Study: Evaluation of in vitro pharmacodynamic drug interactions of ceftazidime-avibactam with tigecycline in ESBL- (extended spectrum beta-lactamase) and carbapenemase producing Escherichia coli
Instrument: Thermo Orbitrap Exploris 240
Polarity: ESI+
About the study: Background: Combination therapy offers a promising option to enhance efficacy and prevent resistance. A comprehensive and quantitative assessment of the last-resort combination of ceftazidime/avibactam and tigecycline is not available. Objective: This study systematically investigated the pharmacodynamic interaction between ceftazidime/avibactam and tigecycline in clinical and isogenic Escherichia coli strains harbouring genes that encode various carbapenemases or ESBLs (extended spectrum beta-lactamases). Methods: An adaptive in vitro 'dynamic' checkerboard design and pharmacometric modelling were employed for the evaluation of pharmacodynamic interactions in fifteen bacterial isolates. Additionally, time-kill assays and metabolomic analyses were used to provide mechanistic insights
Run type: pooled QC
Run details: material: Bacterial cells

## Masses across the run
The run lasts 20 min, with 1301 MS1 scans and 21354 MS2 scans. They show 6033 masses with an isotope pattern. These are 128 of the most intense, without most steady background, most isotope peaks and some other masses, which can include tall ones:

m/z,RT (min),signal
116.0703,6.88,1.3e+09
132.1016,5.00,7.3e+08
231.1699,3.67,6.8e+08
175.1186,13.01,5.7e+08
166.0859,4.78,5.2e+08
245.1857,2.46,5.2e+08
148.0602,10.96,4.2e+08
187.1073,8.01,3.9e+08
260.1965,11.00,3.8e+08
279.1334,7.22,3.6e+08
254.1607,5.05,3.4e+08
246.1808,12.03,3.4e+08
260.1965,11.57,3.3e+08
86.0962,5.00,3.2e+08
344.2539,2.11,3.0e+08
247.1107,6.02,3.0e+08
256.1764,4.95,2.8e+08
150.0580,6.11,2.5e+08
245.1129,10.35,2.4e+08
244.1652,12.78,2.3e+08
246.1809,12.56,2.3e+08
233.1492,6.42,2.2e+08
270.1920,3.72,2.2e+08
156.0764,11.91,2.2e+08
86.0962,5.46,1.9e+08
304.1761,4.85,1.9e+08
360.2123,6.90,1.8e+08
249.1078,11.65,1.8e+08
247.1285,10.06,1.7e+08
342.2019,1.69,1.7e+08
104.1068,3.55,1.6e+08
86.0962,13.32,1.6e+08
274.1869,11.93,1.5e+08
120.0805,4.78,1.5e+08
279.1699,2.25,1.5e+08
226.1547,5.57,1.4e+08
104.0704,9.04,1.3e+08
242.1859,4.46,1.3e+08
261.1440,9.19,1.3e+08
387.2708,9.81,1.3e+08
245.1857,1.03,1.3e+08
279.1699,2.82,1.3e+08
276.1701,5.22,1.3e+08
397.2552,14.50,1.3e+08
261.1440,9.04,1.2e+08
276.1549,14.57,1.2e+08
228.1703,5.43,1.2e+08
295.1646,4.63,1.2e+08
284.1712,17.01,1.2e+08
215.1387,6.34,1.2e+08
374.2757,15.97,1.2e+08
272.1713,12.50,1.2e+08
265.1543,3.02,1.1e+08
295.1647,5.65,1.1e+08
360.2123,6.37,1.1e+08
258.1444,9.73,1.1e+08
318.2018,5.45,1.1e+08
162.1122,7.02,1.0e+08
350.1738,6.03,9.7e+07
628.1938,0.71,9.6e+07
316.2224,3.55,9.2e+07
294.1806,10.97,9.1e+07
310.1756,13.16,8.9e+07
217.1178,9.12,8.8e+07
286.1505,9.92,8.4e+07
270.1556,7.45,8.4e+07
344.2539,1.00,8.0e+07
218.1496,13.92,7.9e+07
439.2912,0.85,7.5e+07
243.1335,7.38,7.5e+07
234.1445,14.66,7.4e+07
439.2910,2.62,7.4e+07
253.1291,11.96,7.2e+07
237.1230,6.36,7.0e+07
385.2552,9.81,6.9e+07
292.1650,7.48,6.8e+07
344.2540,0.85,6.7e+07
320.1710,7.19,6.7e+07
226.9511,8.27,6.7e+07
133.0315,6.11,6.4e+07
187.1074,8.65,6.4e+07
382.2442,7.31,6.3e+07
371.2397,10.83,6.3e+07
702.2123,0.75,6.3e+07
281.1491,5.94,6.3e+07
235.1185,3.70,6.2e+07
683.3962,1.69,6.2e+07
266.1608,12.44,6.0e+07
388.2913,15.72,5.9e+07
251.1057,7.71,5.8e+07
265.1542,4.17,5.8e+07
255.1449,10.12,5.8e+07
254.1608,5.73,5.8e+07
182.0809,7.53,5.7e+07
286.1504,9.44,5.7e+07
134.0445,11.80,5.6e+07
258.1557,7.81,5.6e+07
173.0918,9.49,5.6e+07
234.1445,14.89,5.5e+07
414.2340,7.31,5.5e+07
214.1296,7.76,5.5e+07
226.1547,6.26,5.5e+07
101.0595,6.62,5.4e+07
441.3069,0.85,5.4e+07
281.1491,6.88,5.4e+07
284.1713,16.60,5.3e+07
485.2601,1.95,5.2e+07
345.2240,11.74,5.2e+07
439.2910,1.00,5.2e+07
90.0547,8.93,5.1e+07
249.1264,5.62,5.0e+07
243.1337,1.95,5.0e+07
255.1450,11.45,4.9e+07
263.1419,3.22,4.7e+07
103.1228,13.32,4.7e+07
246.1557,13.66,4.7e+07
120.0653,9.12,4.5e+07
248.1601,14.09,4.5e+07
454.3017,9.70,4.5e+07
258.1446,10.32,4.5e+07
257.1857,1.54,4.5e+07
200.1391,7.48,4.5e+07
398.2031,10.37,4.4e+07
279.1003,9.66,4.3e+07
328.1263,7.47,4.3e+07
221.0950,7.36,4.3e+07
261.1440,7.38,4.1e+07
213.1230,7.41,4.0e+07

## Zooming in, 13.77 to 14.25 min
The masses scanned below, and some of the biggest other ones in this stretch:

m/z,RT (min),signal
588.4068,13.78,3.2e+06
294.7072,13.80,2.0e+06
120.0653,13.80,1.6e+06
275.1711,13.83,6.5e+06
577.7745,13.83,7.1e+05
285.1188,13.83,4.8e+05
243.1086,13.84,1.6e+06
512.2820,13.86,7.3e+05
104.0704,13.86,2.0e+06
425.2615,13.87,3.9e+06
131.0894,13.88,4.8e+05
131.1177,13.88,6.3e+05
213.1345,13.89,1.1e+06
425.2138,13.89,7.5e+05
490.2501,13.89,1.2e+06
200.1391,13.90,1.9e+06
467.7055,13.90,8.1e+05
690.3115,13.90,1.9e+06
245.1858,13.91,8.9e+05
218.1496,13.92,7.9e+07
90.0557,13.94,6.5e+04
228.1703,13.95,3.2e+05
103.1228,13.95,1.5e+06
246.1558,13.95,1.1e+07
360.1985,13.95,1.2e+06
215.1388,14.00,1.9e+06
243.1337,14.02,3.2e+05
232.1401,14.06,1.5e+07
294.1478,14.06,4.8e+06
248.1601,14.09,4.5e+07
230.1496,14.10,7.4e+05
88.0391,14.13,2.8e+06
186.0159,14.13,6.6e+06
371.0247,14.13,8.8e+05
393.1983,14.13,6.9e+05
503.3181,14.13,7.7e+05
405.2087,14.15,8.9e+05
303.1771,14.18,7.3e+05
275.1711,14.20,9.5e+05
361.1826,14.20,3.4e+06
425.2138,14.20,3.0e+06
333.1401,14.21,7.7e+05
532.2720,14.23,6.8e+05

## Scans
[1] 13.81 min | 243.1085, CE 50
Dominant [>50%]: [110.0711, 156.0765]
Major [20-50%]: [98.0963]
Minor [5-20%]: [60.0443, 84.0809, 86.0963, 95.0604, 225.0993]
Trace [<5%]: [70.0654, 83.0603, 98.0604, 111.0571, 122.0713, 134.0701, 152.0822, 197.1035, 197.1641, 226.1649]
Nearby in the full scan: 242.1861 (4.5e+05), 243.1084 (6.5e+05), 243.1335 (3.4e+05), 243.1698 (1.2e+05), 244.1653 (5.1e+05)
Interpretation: Level 3: C9H14N4O4 | [M+H]+ | Ser-His or isomer | NC(CO)C(=O)NC(Cc1cnc[nH]1)C(=O)O. Compound class: Carboxylic acids and derivatives.
Peak assignments: 197.1035 C8H13N4O2+ (loss of CH2O2); 156.0765 C6H10N3O2+ (loss of C3H5NO2); 152.0822 C7H10N3O+ (loss of C2H5NO3); 122.0713 C6H8N3+; 110.0711 C5H8N3+; 95.0604 C5H7N2+; 83.0603 C4H7N2+; 60.0443 C2H6NO+

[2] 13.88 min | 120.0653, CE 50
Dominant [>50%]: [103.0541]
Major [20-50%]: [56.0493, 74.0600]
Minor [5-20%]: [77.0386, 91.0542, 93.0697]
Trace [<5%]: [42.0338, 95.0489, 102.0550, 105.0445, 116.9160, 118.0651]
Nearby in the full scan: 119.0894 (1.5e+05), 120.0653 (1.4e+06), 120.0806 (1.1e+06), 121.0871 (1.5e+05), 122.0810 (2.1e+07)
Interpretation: Ion formula C4H10NO3+; adduct and structure open.

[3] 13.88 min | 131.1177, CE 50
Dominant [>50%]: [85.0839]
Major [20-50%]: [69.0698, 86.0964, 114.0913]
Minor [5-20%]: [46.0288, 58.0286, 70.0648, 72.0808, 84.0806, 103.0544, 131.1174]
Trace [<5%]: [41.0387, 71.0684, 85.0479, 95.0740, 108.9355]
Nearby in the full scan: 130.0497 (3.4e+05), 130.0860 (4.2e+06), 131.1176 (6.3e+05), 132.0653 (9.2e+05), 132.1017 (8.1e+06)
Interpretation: Ion formula C6H15N2O+; adduct and structure open. Estimated probability 1.00. Likely class: Carboxylic acids and derivatives.
Peak assignments: 131.1174 precursor; 114.0913 C6H12NO+ (loss of NH3); 86.0964 C5H12N+ (loss of CH3NO); 84.0806 C5H10N+ (loss of CH5NO); 72.0808 C4H10N+ (loss of C2H5NO); 70.0648 C4H8N+ (loss of C2H7NO); 69.0698 C5H9+ (loss of CH6N2O); 58.0286 C2H4NO+ (loss of C4H11N); 46.0288 CH4NO+ (loss of C5H11N); 41.0387 C3H5+ (loss of C3H10N2O)

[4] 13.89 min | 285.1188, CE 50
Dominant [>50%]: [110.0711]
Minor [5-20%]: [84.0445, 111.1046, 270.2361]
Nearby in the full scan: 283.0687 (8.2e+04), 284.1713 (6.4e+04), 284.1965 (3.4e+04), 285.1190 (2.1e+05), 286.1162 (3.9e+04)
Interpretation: Likely formula C11H16N4O5 ([M+H]+, ion C11H17N4O5+). Estimated probability 0.79. Likely class: Carboxylic acids and derivatives.
Peak assignments: 110.0711 C5H8N3+; 84.0445 C4H6NO+
Possible structures for C11H16N4O5 [M+H]+ (probability): 0.44 Histidylglutamic acid, NC(Cc1c[nH]cn1)C(=O)NC(CCC(=O)O)C(=O)O; 0.12 gamma-Glu-His, NC(CCC(=O)NC(Cc1cnc[nH]1)C(=O)O)C(=O)O; 0.03 NC(CCC(=O)NC(Cc1ncc[nH]1)C(=O)O)C(=O)O (in silico); 0.41 not listed

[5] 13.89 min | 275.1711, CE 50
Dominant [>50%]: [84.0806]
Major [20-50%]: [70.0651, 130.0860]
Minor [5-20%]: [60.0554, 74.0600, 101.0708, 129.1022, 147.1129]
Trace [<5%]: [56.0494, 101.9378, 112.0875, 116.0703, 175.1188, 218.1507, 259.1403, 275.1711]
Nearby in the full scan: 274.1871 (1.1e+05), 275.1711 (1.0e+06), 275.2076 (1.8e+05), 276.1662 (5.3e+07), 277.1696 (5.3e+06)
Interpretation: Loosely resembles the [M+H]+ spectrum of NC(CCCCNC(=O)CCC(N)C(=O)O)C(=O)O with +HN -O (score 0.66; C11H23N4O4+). Fragments with one fitting formula: 147.1129 C6H15N2O2+, 130.0860 C6H12NO2+, 129.1022 C6H13N2O+, 101.0708 C4H9N2O+, 84.0806 C5H10N+, 74.0600 C3H8NO+, 70.0651 C4H8N+.

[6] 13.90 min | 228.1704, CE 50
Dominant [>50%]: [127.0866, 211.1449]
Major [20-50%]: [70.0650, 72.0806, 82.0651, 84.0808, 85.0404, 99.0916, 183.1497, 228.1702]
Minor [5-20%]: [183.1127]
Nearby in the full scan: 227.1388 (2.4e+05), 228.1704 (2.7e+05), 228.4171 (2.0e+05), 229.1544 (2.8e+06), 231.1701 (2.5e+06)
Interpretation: Ion formula C11H22N3O2+; adduct and structure open. Estimated probability 0.97. Likely class: Carboxylic acids and derivatives.
Peak assignments: 228.1702 precursor; 183.1497 C10H19N2O+ (loss of CH3NO); 183.1127 C9H15N2O2+ (loss of C2H7N); 127.0866 C6H11N2O+; 99.0916 C5H11N2+; 85.0404 C3H5N2O+; 84.0808 C5H10N+; 82.0651 C5H8N+; 72.0806 C4H10N+; 70.0650 C4H8N+
Possible structures for C11H21N3O2 [M+H]+ (probability): 0.10 3-(4-aminobutyl)-6-propan-2-ylpiperazine-2,5-dione, CC(C)C1NC(=O)C(CCCCN)NC1=O (in silico); 0.90 not listed

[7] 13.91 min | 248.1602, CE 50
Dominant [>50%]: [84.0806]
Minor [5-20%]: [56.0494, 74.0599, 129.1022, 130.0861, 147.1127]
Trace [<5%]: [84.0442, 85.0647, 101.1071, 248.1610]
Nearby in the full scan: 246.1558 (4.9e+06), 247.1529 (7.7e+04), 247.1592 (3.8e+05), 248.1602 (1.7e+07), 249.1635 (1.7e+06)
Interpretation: Likely Thr-Lys, CC(O)C(N)C(=O)NC(CCCCN)C(=O)O or a close isomer (C10H21N3O4, [M+H]+). Estimated probability 0.73. Likely class: Carboxylic acids and derivatives.
Peak assignments: 248.1610 precursor; 147.1127 C6H15N2O2+; 130.0861 C6H12NO2+; 129.1022 C6H13N2O+; 84.0806 C5H10N+; 74.0599 C3H8NO+; 56.0494 C3H6N+

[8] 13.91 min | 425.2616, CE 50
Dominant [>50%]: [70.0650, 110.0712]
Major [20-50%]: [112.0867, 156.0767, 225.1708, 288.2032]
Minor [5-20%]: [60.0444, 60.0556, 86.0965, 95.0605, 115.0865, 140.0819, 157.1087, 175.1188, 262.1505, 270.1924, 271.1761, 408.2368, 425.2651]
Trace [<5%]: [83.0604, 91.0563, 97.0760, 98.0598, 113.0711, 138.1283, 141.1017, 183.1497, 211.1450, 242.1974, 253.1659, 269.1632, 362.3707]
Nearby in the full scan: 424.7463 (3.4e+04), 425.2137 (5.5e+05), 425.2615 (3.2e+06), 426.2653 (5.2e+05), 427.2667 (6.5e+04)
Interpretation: Tentatively CC(C)CC(NC(=O)C(N)CCCN=C(N)N)C(=O)NC(Cc1cnc[nH]1)C(=O)O or a related isomer (C18H32N8O4, [M+H]+). Estimated probability 0.52. Likely class: Polypeptides.
Peak assignments: 425.2651 precursor; 288.2032 C12H26N5O3+; 271.1761 C12H23N4O3+; 270.1924 C12H24N5O2+; 262.1505 C9H20N5O4+; 242.1974 C11H24N5O+; 225.1708 C11H21N4O+; 175.1188 C6H15N4O2+; 157.1087 C6H13N4O+; 156.0767 C6H10N3O2+; 140.0819 C6H10N3O+; 138.1283 C9H16N+; 115.0865 C5H11N2O+; 112.0867 C5H10N3+; 110.0712 C5H8N3+; 98.0598 C5H8NO+; 95.0605 C5H7N2+; 86.0965 C5H12N+; 70.0650 C4H8N+; 60.0444 C2H6NO+
Possible structures for C18H32N8O4 [M+H]+ (probability): 0.13 CC(C)CC(NC(=O)C(N)CCCN=C(N)N)C(=O)NC(Cc1cnc[nH]1)C(=O)O; 0.06 CCC(C)C(NC(=O)C(N)CCCN=C(N)N)C(=O)NC(Cc1cnc[nH]1)C(=O)O; 0.81 not listed

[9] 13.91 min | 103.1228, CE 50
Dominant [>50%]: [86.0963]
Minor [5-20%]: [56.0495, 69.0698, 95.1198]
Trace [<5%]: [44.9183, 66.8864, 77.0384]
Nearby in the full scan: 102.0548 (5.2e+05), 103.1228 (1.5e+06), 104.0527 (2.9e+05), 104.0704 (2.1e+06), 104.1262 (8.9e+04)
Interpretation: Likely Cadaverine, NCCCCCN (C5H14N2, [M+H]+). Estimated probability 0.86. Likely class: Organonitrogen compounds.
Peak assignments: 86.0963 C5H12N+ (loss of NH3); 56.0495 C3H6N+
Possible structures for C5H14N2 [M+H]+ (probability): 0.86 Cadaverine, NCCCCCN; 0.14 not listed

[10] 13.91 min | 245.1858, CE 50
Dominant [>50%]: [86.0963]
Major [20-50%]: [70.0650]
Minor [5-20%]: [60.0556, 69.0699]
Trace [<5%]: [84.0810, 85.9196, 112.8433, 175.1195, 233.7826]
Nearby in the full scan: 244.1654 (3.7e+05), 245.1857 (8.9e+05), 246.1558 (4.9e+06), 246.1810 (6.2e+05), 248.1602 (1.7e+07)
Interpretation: Tentatively H-Leu-Ile-OH, CCC(C)C(NC(=O)C(N)CC(C)C)C(=O)O or a related isomer (C12H24N2O3, [M+H]+). Estimated probability 0.57. Likely class: Carboxylic acids and derivatives.
Peak assignments: 86.0963 C5H12N+; 70.0650 C4H8N+; 69.0699 C5H9+

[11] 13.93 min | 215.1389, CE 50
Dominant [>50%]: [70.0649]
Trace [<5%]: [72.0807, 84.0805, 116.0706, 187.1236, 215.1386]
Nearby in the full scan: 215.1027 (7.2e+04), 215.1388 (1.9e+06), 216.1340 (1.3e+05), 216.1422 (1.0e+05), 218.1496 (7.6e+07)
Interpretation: Likely H-Pro-Val-OH, CC(C)C(NC(=O)C1CCCN1)C(=O)O or a close isomer (C10H18N2O3, [M+H]+). Estimated probability 0.77. Likely class: Carboxylic acids and derivatives.
Peak assignments: 215.1386 precursor; 70.0649 C4H8N+

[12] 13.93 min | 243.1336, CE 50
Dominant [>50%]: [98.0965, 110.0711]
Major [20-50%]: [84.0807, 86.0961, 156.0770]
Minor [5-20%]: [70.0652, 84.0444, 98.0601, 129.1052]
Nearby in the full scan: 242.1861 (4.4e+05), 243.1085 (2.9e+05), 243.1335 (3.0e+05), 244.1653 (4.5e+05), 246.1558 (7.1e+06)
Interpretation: Ion formula C11H19N2O4+; adduct and structure open. A better scan would help confirm this. Estimated probability 0.96. The spectrum may be mixed.
Peak assignments: 98.0965 C6H12N+; 98.0601 C5H8NO+; 86.0961 C5H12N+; 84.0807 C5H10N+; 84.0444 C4H6NO+; 70.0652 C4H8N+

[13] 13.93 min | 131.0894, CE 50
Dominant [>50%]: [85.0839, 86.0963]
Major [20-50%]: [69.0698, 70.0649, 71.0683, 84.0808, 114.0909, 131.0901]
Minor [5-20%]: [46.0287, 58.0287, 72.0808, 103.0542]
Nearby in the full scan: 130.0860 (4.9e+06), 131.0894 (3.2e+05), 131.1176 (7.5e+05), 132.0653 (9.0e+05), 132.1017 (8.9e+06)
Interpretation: Ion formula C6H12NO2+; adduct and structure open. What was isolated is the M+1 isotope of that ion. The spectrum may be mixed.

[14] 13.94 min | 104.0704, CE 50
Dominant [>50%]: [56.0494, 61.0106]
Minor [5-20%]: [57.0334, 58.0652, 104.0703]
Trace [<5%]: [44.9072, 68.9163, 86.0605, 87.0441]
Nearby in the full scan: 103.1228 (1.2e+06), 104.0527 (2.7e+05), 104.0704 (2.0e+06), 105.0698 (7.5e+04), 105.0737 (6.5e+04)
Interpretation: Likely formula C4H9NO2 ([M+H]+, ion C4H10NO2+). Estimated probability 0.86.
Peak assignments: 104.0703 precursor; 58.0652 C3H8N+ (loss of CH2O2); 57.0334 C3H5O+ (loss of CH5NO); 56.0494 C3H6N+ (loss of CH4O2)
Possible structures for C4H9NO2 [M+H]+ (probability): 0.11 (3-aminooxetan-3-yl)methanol, NC1(CO)COC1; 0.89 not listed

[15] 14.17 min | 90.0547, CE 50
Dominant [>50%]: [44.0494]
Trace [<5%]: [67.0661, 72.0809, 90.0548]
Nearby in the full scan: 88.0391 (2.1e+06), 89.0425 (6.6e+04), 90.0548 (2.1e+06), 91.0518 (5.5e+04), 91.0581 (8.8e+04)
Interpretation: Likely formula C3H7NO2 ([M+H]+, ion C3H8NO2+). Estimated probability 0.76.
Peak assignments: 90.0548 precursor; 44.0494 C2H6N+ (loss of CH2O2)
Possible structures for C3H7NO2 [M+H]+ (probability): 0.34 Alanine, CC(N)C(=O)O; 0.66 not listed

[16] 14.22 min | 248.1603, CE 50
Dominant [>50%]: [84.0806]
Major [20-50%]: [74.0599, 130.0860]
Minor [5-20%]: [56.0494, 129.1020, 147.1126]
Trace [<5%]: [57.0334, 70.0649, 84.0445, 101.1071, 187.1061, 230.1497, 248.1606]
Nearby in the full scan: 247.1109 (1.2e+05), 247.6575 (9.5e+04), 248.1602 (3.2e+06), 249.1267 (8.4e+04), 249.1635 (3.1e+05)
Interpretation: Likely Thr-Lys, CC(O)C(N)C(=O)NC(CCCCN)C(=O)O or a close isomer (C10H21N3O4, [M+H]+). Estimated probability 0.73. Likely class: Carboxylic acids and derivatives.
Peak assignments: 248.1606 precursor; 147.1126 C6H15N2O2+; 130.0860 C6H12NO2+; 129.1020 C6H13N2O+; 84.0806 C5H10N+; 74.0599 C3H8NO+; 56.0494 C3H6N+

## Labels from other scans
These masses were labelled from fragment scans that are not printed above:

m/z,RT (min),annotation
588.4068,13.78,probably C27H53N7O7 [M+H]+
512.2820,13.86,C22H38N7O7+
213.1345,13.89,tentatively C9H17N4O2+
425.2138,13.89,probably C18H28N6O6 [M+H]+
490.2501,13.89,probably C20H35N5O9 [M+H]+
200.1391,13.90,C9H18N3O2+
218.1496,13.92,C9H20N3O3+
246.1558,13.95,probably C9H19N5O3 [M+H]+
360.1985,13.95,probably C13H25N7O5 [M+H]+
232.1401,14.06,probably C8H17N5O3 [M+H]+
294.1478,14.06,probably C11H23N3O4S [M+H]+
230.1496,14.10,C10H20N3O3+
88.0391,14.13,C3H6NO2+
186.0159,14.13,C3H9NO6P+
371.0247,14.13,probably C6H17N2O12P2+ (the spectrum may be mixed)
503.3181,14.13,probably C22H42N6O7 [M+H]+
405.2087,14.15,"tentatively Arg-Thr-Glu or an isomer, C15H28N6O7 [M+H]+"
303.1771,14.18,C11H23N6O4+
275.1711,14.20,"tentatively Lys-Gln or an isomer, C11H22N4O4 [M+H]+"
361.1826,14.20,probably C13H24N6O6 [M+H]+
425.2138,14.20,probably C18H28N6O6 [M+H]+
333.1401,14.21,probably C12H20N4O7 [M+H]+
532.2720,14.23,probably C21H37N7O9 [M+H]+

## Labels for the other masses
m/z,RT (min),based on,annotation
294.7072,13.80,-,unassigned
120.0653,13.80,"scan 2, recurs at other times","probably C4H10NO3+ (perhaps background, or a peak's tail)"
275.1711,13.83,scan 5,unassigned
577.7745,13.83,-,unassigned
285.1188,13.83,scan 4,probably C11H16N4O5 [M+H]+
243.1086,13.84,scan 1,"tentatively Ser-His or an isomer, C9H14N4O4 [M+H]+"
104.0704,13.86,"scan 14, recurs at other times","probably C4H9NO2 [M+H]+ (perhaps background, or a peak's tail)"
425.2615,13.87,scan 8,"tentatively CC(C)CC(NC(=O)C(N)CCCN=C(N)N)C(=O)NC(Cc1cnc[nH]1)C(=O)O or an isomer, C18H32N8O4 [M+H]+"
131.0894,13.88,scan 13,perhaps an isotope peak of C6H12NO2+
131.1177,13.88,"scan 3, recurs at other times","C6H15N2O+ (perhaps background, or a peak's tail)"
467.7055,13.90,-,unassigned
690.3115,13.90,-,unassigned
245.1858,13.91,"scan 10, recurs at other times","tentatively H-Leu-Ile-OH or an isomer, C12H24N2O3 [M+H]+ (perhaps background, or a peak's tail)"
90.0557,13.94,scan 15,probably C3H7NO2 [M+H]+
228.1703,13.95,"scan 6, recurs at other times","C11H22N3O2+ (perhaps background, or a peak's tail)"
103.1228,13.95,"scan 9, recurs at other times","likely Cadaverine, C5H14N2 [M+H]+ (perhaps background, or a peak's tail)"
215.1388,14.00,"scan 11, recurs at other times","likely H-Pro-Val-OH or an isomer, C10H18N2O3 [M+H]+ (perhaps background, or a peak's tail)"
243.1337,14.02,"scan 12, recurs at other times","probably C11H19N2O4+ (the spectrum may be mixed) (perhaps background, or a peak's tail)"
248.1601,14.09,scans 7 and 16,"likely Thr-Lys or an isomer, C10H21N3O4 [M+H]+"
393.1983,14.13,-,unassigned